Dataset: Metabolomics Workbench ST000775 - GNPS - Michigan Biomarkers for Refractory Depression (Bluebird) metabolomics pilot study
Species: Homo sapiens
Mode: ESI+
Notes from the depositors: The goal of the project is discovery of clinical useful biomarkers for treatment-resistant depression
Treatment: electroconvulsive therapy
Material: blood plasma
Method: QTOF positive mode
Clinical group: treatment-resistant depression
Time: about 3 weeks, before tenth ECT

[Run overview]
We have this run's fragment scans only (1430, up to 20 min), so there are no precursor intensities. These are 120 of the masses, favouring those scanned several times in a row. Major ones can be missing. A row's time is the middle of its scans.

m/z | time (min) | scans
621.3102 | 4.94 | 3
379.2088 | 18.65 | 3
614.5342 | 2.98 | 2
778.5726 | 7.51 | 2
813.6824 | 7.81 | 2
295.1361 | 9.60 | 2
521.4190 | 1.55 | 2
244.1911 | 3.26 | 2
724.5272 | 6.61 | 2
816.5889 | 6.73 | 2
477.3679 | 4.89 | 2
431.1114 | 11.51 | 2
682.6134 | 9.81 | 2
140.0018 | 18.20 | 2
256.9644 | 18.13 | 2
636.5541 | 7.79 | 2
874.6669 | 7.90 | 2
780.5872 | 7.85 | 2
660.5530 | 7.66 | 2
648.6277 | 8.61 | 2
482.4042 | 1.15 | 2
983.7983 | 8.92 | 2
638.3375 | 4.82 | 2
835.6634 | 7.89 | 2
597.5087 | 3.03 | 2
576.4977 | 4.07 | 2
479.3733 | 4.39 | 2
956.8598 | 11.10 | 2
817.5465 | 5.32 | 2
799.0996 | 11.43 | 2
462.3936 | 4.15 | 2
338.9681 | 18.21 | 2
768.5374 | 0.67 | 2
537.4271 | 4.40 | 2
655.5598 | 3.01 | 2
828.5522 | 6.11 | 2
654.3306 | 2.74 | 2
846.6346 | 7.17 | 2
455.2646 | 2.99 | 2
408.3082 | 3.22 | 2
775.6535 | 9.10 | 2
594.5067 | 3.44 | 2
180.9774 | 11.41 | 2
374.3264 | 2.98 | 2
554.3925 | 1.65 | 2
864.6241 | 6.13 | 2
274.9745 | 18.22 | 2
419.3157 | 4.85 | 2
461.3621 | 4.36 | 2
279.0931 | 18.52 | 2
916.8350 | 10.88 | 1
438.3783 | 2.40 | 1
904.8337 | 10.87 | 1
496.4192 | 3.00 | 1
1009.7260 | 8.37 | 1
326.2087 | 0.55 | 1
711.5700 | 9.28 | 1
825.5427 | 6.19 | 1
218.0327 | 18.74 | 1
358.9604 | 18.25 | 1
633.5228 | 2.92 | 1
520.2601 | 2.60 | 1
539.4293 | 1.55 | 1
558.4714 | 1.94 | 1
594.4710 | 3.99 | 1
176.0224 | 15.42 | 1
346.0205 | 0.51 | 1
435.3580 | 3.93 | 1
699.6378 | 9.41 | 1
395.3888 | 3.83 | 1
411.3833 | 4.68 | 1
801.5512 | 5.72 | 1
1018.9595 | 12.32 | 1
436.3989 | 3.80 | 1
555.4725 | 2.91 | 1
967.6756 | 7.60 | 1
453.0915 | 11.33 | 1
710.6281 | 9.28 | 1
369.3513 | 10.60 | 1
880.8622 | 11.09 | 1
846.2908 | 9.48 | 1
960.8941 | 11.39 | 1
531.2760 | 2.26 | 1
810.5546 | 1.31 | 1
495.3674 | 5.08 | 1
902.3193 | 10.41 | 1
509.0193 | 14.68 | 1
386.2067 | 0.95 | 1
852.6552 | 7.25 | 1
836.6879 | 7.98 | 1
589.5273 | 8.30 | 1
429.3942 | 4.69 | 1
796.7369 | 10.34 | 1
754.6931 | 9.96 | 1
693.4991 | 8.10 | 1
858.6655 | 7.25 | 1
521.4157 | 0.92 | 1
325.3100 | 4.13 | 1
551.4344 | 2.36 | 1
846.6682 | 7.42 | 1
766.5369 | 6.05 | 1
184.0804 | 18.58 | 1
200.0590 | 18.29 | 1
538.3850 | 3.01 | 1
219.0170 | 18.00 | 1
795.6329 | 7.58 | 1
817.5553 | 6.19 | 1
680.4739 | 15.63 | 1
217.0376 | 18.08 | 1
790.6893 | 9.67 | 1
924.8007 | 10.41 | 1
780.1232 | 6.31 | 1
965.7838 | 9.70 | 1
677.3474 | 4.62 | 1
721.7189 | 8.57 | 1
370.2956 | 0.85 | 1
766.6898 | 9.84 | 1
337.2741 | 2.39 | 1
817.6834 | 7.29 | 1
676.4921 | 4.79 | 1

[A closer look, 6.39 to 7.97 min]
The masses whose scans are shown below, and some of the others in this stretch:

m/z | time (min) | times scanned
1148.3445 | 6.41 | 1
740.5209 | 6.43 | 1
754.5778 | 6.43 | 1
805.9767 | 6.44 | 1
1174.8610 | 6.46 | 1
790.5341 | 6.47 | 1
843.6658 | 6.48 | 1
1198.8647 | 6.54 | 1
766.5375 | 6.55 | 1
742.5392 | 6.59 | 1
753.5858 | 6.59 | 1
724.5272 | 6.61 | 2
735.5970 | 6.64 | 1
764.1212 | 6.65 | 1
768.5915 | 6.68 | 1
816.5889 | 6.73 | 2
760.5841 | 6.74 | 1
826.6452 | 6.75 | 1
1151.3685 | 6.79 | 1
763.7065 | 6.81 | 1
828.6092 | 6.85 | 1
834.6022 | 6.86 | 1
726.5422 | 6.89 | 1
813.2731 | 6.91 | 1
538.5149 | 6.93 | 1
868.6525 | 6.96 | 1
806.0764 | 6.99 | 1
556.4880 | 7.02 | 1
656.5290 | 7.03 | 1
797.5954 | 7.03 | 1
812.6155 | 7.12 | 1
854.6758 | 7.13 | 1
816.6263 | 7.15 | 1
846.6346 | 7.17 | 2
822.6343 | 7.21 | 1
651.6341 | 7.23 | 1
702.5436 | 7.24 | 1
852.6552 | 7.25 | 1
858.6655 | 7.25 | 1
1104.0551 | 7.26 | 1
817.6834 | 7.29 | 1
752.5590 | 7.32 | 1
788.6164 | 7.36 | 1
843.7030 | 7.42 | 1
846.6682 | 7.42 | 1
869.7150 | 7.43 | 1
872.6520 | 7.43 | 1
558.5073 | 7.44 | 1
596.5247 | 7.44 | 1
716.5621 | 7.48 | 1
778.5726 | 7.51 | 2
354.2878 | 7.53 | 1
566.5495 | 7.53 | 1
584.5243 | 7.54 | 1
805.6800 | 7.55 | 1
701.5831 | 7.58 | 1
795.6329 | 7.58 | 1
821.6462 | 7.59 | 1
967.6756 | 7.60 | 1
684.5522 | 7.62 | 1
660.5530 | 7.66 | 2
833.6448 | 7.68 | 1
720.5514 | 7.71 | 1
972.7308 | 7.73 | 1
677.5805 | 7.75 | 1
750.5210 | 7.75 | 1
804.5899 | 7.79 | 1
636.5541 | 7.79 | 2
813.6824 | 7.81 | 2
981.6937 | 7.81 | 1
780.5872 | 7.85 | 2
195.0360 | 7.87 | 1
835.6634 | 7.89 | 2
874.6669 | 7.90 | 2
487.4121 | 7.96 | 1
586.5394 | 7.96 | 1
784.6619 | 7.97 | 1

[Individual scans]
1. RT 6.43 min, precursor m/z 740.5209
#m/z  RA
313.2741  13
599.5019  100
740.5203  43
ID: The ion is C41H75NO8P+. Confidence 1.00. Class: Glycerophospholipids.
Assigned peaks:
740.5203: precursor
599.5019: C39H67O4+ (C2H8NO4P lost)
313.2741: C19H37O3+

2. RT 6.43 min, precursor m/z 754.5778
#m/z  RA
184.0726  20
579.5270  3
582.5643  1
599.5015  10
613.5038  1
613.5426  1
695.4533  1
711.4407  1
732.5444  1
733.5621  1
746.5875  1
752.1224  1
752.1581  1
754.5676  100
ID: Level 4: C43H81NO7P+.
Assigned peaks:
599.5015: C39H67O4+

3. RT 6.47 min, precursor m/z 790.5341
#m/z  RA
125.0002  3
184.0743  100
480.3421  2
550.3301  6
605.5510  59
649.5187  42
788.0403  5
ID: Best ion formula, uncertain: C45H77NO8P+. Confidence 0.89. Class: Glycerophospholipids.
Assigned peaks:
605.5510: C39H73O4+ (C6H4NO4P lost)
550.3301: C30H49NO6P+
184.0743: C5H15NO4P+

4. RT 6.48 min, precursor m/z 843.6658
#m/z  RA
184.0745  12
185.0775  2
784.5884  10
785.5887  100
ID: Best ion formula, uncertain: C48H93NO8P+. The selected precursor is its M+1 isotope peak.

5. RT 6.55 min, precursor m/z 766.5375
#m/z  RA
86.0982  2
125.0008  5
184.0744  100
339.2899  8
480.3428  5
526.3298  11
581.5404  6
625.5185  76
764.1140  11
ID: The ion is C43H77NO8P+. Confidence 1.00. Class: Glycerophospholipids.
Assigned peaks:
526.3298: C28H49NO6P+
339.2899: C21H39O3+
184.0744: C5H15NO4P+
125.0008: C2H6O4P+

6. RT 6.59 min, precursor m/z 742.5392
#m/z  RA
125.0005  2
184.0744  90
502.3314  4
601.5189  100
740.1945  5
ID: The ion is C41H77NO8P+. Confidence 0.98. Class: Glycerophospholipids.
Assigned peaks:
601.5189: C39H69O4+ (C2H8NO4P lost)
184.0744: C5H15NO4P+

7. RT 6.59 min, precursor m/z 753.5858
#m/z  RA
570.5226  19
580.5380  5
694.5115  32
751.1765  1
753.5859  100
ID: Best ion formula, uncertain: C41H83N2NaO6P+.

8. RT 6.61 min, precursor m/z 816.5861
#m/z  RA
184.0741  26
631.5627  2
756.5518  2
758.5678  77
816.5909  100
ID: C48H83NO7P+; most likely C48H82NO7P as [M+H]+. No structure assigned. Confidence 0.81. Class: Glycerophospholipids. A better scan would help confirm this.
Assigned peaks:
816.5909: precursor
758.5678: C46H79O6P+•
184.0741: C5H15NO4P+

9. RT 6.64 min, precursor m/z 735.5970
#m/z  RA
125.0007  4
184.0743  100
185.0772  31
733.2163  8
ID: Tentatively the lipid SM 35:0;O3 (C40H83N2O7P, [M+H]+). Confidence 0.60.
Assigned peaks:
184.0743: C5H15NO4P+
125.0007: C2H6O4P+

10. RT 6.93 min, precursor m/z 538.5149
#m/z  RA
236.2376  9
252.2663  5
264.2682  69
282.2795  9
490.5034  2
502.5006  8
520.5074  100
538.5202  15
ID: C34H67NO3, seen as [M+H]+: Cer 18:1;O2/16:0. Double-bond positions are not determined. Class: ceramide.
Assigned peaks:
538.5202: precursor
520.5074: C34H66NO2+ (H2O lost)
502.5006: C34H64NO+ (2 H2O lost)
282.2795: C18H36NO+
264.2682: C18H34N+

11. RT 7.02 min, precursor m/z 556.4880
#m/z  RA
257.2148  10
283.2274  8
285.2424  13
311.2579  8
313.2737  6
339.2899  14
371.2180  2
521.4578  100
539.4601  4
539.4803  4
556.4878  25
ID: C33H66NO5+; most likely C33H62O5 as [M+NH4]+. No structure assigned. Confidence 0.99. Class: Glycerolipids.
Assigned peaks:
521.4578: C33H61O4+ (H2O + NH3 lost)
339.2899: C21H39O3+
313.2737: C19H37O3+
311.2579: C19H35O3+
285.2424: C17H33O3+
283.2274: C17H31O3+

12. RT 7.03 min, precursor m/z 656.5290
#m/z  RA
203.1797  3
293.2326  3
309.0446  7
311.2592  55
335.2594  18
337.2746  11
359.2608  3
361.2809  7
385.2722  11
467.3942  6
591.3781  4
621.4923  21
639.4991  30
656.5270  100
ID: Best ion formula, uncertain: C41H70NO5+.
Assigned peaks:
656.5270: precursor
639.4991: C41H67O5+ (NH3 lost)
621.4923: C41H65O4+ (H2O + NH3 lost)
359.2608: C23H35O3+
337.2746: C21H37O3+
335.2594: C21H35O3+
311.2592: C19H35O3+
293.2326: C15H33O5+
203.1797: C15H23+

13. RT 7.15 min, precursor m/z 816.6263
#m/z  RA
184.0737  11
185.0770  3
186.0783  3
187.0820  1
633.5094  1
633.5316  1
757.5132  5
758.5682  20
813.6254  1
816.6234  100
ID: Best ion formula, uncertain: C47H88NNaO6P+. Another ion of the same compound would help confirm this.

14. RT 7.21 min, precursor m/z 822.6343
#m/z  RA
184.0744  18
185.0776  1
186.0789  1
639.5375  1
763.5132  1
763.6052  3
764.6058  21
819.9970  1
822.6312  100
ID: Level 3: PC O-40:5 | C48H88NO7P | [M+H]+. Sum composition; the individual chains are not resolved.
Assigned peaks:
822.6312: precursor
764.6058: C46H85O6P+•
763.6052: C46H84O6P+ (C2H5NO lost)
184.0744: C5H15NO4P+

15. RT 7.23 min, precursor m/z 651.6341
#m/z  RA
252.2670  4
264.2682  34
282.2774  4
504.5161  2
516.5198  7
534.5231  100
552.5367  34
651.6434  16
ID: [M+NH4]+ of Cer 41:2;O2, C41H79NO3. Confidence 0.91.
Assigned peaks:
651.6434: precursor
552.5367: C35H70NO3+ (C6H13N lost)
534.5231: C35H68NO2+ (C6H15NO lost)
264.2682: C18H34N+

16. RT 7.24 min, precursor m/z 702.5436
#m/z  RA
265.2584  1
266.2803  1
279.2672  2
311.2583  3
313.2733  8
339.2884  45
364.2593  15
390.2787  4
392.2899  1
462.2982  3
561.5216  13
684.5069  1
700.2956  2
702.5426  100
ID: The ion is C39H77NO7P+. Confidence 1.00. Class: Glycerophospholipids.
Assigned peaks:
702.5426: precursor
462.2982: C23H45NO6P+
390.2787: C20H41NO4P+
339.2884: C21H39O3+
313.2733: C19H37O3+
311.2583: C19H35O3+
279.2672: C19H35O+

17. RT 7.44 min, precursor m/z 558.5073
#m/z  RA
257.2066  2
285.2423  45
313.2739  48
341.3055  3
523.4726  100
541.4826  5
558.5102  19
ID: diacylglycerol; DG 14:0_16:0; C33H64O5; [M+NH4]+.
Assigned peaks:
558.5102: precursor
541.4826: C33H65O5+ (NH3 lost)
523.4726: C33H63O4+ (H2O + NH3 lost)
313.2739: C19H37O3+
285.2423: C17H33O3+

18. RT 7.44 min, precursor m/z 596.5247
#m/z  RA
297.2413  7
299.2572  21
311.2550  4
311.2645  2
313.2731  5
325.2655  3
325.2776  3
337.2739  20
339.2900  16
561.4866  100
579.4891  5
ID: Level 3: DG 33:2 | C36H66O5 | [M+NH4]+.
Assigned peaks:
561.4866: C36H65O4+ (H2O + NH3 lost)
339.2900: C21H39O3+
337.2739: C21H37O3+
313.2731: C19H37O3+
299.2572: C18H35O3+

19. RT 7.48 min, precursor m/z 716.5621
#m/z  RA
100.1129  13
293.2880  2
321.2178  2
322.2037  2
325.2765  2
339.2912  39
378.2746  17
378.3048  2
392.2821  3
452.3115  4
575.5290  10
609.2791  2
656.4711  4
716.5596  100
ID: Best ion formula, uncertain: C40H79NO7P+. A better scan would help confirm this. Confidence 0.83.
Assigned peaks:
716.5596: precursor
392.2821: C23H38NO4+
339.2912: C21H39O3+
325.2765: C20H37O3+
321.2178: C16H34O4P+
100.1129: C6H14N+

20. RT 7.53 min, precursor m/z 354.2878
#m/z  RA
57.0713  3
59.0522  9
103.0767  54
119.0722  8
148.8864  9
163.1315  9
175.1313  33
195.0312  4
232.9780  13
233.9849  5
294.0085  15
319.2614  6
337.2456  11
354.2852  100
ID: By mass alone: 103.0767 C5H11O2+, 57.0713 C4H9+. No confident formula. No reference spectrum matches.

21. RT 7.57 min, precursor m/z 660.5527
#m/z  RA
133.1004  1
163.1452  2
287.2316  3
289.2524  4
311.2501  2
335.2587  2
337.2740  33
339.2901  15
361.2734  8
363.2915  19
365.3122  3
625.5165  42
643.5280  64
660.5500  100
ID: Fragments are those of a diacylglycerol. Mass fits DG 38:5, C41H70O5, as [M+NH4]+.
Assigned peaks:
643.5280: C41H71O5+ (NH3 lost)
363.2915: C23H39O3+
361.2734: C23H37O3+
339.2901: C21H39O3+
337.2740: C21H37O3+
289.2524: C20H33O+

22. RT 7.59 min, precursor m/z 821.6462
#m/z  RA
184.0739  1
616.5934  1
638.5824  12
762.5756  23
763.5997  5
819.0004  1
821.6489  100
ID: C46H91N2NaO6P+; most likely C46H91N2O6P as [M+Na]+. No structure assigned. Confidence 0.98. Class: Sphingolipids.
Assigned peaks:
821.6489: precursor
763.5997: C44H85NaO6P+ (C2H6N2 lost)
762.5756: C43H82NNaO6P+ (C3H9N lost)

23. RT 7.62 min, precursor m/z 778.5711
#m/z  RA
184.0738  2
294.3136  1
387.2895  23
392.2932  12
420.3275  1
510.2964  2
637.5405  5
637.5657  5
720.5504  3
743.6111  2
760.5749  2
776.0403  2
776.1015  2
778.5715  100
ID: The ion is C45H81NO7P+. Confidence 1.00. Class: Glycerophospholipids.
Assigned peaks:
778.5715: precursor
720.5504: C43H77O6P+•
510.2964: C27H45NO6P+
392.2932: C20H43NO4P+
387.2895: C25H39O3+
184.0738: C5H15NO4P+

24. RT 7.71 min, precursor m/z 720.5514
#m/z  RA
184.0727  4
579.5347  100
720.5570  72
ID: PE 34:0, C39H78NO8P, [M+H]+; phosphatidylethanolamine by its class-specific fragments.
Assigned peaks:
720.5570: precursor
579.5347: C37H71O4+ (C2H8NO4P lost)

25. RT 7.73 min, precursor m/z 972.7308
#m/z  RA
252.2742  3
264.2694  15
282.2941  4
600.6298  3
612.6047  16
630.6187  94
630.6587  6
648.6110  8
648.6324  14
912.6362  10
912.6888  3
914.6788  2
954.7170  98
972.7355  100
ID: The ion is C54H102NO13+. Confidence 1.00. Class: Sphingolipids.
Assigned peaks:
972.7355: precursor
648.6324: C42H82NO3+
630.6587: C43H84NO+
630.6187: C42H80NO2+
264.2694: C18H34N+

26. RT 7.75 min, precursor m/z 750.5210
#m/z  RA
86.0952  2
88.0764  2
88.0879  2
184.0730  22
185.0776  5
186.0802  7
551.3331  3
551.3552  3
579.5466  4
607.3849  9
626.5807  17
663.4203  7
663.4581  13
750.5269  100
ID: By mass alone: 88.0879 C3H10N3+, 88.0764 C4H10NO+. No confident formula. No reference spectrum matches.

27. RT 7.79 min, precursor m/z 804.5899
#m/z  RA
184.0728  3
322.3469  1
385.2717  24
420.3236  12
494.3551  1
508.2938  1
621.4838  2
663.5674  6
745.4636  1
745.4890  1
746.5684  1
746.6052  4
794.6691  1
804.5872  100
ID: The ion is C47H83NO7P+. Confidence 0.95. Class: Glycerophospholipids.
Assigned peaks:
804.5872: precursor
621.4838: C34H70O7P+ (C13H13N lost)
420.3236: C22H47NO4P+
385.2717: C18H42O6P+
184.0728: C5H15NO4P+

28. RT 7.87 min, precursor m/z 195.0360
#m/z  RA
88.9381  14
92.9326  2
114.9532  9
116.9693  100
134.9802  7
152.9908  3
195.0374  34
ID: Likely inorganic or metal-containing ion. Confidence 0.80.

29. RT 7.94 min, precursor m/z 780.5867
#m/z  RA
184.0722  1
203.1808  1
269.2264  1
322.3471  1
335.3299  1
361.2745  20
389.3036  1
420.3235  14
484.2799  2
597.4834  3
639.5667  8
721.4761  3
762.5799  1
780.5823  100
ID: Tentative: PE O-40:5 (C45H82NO7P, [M+H]+). Class: ether phosphatidylethanolamine.
Assigned peaks:
420.3235: C22H47NO4P+
361.2745: C23H37O3+
335.3299: C23H43O+
322.3471: C22H44N+
269.2264: C20H29+
203.1808: C15H23+

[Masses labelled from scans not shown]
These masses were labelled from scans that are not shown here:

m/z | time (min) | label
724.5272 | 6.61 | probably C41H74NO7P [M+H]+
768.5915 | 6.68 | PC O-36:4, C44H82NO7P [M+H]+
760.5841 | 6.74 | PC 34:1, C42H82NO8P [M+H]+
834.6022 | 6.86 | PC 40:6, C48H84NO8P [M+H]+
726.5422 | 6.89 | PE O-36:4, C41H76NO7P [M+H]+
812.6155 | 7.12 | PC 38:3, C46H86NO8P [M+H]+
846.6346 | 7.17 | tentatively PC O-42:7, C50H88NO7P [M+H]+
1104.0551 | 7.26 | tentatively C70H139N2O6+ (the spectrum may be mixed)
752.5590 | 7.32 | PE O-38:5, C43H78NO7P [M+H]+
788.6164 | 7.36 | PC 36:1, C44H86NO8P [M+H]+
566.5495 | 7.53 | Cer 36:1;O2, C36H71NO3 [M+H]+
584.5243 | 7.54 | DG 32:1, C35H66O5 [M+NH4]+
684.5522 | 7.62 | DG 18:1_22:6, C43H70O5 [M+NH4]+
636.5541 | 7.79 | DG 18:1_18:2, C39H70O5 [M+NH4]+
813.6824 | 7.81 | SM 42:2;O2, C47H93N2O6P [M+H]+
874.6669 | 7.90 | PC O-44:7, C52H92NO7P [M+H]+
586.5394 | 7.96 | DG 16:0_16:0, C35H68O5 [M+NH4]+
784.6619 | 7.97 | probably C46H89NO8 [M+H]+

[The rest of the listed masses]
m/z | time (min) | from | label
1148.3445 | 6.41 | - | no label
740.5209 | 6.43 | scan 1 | C41H75NO8P+
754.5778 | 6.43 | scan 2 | C43H81NO7P+
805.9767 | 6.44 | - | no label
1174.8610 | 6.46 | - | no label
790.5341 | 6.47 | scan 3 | tentatively C45H77NO8P+
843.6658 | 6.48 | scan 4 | perhaps an isotope peak of C48H93NO8P+
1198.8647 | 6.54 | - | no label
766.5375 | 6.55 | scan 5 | C43H77NO8P+
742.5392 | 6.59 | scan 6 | C41H77NO8P+
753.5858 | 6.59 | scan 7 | tentatively C41H83N2NaO6P+
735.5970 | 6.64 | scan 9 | tentatively SM 35:0;O3, C40H83N2O7P [M+H]+
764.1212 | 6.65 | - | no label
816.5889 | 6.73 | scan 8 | probably C48H82NO7P [M+H]+
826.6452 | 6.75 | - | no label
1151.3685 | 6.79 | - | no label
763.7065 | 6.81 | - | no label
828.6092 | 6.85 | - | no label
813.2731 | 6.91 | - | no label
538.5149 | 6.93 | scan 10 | putatively Cer 18:1;O2/16:0, C34H67NO3 [M+H]+
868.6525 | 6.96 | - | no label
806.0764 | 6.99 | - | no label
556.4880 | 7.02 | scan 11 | probably C33H62O5 [M+NH4]+
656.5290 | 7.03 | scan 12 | tentatively C41H70NO5+
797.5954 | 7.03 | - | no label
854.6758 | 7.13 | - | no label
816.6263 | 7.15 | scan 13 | tentatively C47H88NNaO6P+
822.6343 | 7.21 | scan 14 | PC O-40:5, C48H88NO7P [M+H]+
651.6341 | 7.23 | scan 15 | Cer 41:2;O2, C41H79NO3 [M+NH4]+
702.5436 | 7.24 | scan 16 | C39H77NO7P+
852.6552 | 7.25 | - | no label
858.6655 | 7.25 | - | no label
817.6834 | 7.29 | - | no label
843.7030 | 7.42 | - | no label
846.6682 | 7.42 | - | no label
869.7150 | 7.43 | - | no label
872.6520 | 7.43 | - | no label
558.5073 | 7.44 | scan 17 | DG 14:0_16:0, C33H64O5 [M+NH4]+
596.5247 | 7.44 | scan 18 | DG 33:2, C36H66O5 [M+NH4]+
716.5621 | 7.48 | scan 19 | tentatively C40H79NO7P+
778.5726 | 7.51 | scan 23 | C45H81NO7P+
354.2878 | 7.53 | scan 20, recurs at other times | no label (perhaps background, or a peak's tail)
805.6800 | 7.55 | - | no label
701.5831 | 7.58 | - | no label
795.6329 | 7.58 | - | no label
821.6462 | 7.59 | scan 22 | probably C46H91N2O6P [M+Na]+
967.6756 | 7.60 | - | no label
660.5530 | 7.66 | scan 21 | DG 38:5, C41H70O5 [M+NH4]+
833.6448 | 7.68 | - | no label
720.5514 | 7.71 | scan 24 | PE 34:0, C39H78NO8P [M+H]+
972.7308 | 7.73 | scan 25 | C54H102NO13+
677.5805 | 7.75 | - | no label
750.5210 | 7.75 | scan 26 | no label
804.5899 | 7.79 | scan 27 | C47H83NO7P+
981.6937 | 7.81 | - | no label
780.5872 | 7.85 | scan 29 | tentatively PE O-40:5 or an isomer, C45H82NO7P [M+H]+
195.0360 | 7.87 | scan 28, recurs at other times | probably an inorganic or metal-containing ion (perhaps background, or a peak's tail)
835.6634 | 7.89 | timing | probably [M+Na]+ of the molecule that gives 813.6824 (SM 42:2;O2)
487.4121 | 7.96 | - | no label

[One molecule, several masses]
- At 7.81 min, 2 masses probably come from one molecule, SM 42:2;O2 (C47H93N2O6P): 813.6824 [M+H]+ and 835.6634 [M+Na]+.